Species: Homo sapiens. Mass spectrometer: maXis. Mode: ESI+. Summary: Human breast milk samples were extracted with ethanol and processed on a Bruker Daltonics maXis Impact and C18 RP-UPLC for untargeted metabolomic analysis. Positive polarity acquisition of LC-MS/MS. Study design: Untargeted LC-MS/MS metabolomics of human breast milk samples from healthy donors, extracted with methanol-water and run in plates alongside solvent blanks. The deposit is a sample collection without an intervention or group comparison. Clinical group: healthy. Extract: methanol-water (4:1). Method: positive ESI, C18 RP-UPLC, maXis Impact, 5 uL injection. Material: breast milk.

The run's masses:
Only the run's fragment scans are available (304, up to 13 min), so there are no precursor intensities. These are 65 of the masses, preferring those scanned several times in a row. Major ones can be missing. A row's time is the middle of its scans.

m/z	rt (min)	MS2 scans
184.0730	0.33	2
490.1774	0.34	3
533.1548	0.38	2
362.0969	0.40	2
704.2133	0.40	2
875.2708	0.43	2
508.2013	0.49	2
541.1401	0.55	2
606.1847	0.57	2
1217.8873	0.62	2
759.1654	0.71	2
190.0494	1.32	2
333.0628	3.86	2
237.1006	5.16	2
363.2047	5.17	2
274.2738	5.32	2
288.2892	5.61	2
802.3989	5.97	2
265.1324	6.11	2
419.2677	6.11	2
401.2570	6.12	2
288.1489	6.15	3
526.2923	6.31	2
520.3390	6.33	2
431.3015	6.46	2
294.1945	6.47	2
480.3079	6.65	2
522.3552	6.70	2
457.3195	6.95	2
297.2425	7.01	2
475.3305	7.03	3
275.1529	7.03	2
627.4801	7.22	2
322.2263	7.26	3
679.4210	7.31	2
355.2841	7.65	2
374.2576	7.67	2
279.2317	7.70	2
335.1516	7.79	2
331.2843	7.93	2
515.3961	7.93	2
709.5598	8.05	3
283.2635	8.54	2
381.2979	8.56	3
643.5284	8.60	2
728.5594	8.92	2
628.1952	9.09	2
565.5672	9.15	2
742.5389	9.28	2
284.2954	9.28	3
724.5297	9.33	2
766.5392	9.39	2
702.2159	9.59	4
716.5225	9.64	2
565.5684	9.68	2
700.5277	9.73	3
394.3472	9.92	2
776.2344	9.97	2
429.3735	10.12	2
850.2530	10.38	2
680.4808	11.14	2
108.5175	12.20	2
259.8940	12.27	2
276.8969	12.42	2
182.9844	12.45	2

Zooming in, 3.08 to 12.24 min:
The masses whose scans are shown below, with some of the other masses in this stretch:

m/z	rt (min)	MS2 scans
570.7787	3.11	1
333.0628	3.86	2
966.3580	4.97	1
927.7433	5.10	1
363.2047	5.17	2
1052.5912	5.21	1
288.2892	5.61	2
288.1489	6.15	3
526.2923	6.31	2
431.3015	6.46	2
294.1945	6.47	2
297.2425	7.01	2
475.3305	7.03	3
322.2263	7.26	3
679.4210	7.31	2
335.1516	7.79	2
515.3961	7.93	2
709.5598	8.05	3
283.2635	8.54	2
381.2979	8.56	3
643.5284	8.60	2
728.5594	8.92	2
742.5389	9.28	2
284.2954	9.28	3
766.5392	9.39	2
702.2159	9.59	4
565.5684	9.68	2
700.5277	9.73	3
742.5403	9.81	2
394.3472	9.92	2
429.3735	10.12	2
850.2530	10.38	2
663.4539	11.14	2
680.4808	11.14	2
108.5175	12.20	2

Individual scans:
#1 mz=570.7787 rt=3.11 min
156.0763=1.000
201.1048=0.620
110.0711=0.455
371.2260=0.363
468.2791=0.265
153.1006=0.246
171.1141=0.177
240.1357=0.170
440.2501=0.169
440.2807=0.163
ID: By mass alone: 156.0763 C6H10N3O2+, 110.0711 C5H8N3+. Possible markers: 110.0711 (histidine immonium).

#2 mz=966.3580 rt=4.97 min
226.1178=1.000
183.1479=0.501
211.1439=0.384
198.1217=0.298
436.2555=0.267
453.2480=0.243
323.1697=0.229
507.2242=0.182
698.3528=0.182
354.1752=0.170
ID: Unassigned.

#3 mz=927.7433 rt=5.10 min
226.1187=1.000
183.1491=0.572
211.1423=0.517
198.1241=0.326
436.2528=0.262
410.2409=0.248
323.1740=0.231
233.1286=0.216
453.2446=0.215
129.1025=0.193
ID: By mass alone: 129.1025 C6H13N2O+.

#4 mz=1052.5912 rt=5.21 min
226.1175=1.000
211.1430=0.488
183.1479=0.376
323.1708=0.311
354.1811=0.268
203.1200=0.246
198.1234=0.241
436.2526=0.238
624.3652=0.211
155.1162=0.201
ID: Unknown.

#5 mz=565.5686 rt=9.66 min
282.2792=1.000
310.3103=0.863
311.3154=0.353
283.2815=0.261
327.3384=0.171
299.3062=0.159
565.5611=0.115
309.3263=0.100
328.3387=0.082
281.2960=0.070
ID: Tentatively N-[2-(hexadecanoylamino)ethyl]octadecanamide, CCCCCCCCCCCCCCCCCC(=O)NCCNC(=O)CCCCCCCCCCCCCCC or a related isomer (C36H72N2O2, [M+H]+). This scan alone may not settle the call.

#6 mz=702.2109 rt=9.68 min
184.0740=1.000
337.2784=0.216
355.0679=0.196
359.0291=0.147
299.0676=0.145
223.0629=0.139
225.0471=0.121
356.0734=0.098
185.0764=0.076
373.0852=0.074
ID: Reads as siloxane background ion.

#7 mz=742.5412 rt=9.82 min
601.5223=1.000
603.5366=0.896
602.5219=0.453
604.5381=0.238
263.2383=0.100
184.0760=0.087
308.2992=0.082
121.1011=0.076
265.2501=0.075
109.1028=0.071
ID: Neutral losses: C2H8NO4P to 601.5223. The ion is C41H77NO8P+. This scan alone may not settle the call.

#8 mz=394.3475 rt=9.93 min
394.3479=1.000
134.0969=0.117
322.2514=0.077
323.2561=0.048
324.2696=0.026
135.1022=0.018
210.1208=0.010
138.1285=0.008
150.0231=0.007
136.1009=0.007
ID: [M+H]+ of C28H43N; best candidate, uncertain: DODPA, CC(C)(C)CC(C)(C)c1ccc(Nc2ccc(C(C)(C)CC(C)(C)C)cc2)cc1. This scan alone may not settle the call.
Chance of each structure for C28H43N [M+H]+: DODPA, CC(C)(C)CC(C)(C)c1ccc(Nc2ccc(C(C)(C)CC(C)(C)C)cc2)cc1 0.65 | CCC(C)CC(C)(C)c1ccc(Nc2ccc(C(C)(C)CC(C)(C)C)cc2)cc1 0.04 | something else 0.31

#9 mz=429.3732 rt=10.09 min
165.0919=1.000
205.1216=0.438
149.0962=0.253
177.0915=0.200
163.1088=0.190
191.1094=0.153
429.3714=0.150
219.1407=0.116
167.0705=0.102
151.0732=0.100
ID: The ion is C29H49O2+. This scan alone may not settle the call.

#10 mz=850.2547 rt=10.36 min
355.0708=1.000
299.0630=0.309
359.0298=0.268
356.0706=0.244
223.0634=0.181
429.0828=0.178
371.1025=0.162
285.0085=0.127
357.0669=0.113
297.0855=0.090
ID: Reads as siloxane background ion.

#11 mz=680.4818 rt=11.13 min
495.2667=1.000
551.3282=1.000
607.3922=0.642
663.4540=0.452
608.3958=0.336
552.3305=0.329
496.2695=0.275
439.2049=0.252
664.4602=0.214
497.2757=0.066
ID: Neutral losses: NH3 to 663.4540. [M+NH4]+ of C42H63O4P, probably Tris(2,4-di-tert-butylphenyl)phosphate, CC(C)(C)c1ccc(OP(=O)(Oc2ccc(C(C)(C)C)cc2C(C)(C)C)Oc2ccc(C(C)(C)C)cc2C(C)(C)C)c(C(C)(C)C)c1. Likely class: Organic phosphoric acids and derivatives.
Chance of each structure for C42H63O4P [M+NH4]+: Tris(2,4-di-tert-butylphenyl)phosphate, CC(C)(C)c1ccc(OP(=O)(Oc2ccc(C(C)(C)C)cc2C(C)(C)C)Oc2ccc(C(C)(C)C)cc2C(C)(C)C)c(C(C)(C)C)c1 0.80 | something else 0.20

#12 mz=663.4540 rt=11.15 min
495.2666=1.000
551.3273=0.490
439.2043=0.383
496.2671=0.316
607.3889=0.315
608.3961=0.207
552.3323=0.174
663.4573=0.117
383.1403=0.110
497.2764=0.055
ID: Comes out with scan 11, and together they fit one molecule, C42H63O4P, as [M+NH4]+ there and [M+H]+ here. Peaks explained: 551.3273 C34H48O4P+, 495.2666 C30H40O4P+, 439.2043 C26H32O4P+. [M+H]+ of Tris(2,4-di-tert-butylphenyl)phosphate (C42H63O4P); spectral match. CC(C)(C)c1ccc(OP(=O)(Oc2ccc(C(C)(C)C)cc2C(C)(C)C)Oc2ccc(C(C)(C)C)cc2C(C)(C)C)c(C(C)(C)C)c1

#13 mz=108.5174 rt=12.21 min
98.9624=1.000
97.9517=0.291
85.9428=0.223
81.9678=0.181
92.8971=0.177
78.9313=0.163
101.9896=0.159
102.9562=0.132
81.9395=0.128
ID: Reads as inorganic or metal-containing ion.

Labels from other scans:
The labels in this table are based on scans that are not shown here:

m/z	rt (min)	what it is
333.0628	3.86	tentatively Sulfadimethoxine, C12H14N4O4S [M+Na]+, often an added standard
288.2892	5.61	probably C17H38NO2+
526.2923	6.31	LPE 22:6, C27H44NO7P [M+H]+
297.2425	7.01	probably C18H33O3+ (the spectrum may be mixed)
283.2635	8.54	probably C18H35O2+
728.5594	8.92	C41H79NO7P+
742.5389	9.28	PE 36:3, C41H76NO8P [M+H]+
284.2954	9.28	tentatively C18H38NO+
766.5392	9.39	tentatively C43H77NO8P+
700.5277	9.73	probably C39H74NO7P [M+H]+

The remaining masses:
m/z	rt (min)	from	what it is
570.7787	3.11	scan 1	unknown
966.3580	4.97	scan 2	unknown
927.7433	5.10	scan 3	unknown
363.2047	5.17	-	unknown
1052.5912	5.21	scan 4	unknown
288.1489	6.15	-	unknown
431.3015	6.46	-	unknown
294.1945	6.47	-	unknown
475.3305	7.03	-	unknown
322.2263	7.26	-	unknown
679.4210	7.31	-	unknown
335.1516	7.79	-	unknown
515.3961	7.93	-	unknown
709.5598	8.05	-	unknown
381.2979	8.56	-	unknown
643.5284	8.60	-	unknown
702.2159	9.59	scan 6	probably a siloxane background ion
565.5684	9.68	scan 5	tentatively N-[2-(hexadecanoylamino)ethyl]octadecanamide or an isomer, C36H72N2O2 [M+H]+, usually a lab contaminant
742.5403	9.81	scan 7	probably C41H77NO8P+
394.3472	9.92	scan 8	tentatively DODPA, C28H43N [M+H]+, usually a lab contaminant
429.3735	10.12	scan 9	probably C29H49O2+
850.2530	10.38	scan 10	probably a siloxane background ion
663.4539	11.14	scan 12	putatively Tris(2,4-di-tert-butylphenyl)phosphate, C42H63O4P [M+H]+, usually a lab contaminant
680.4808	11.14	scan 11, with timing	probably [M+NH4]+ of the molecule that gives 663.4539 (putatively Tris(2,4-di-tert-butylphenyl)phosphate), usually a lab contaminant
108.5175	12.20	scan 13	probably an inorganic or metal-containing ion

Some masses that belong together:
- At 11.14 min, 2 masses probably come from one molecule, putatively Tris(2,4-di-tert-butylphenyl)phosphate (C42H63O4P), usually a lab contaminant: 663.4539 [M+H]+ and 680.4808 [M+NH4]+.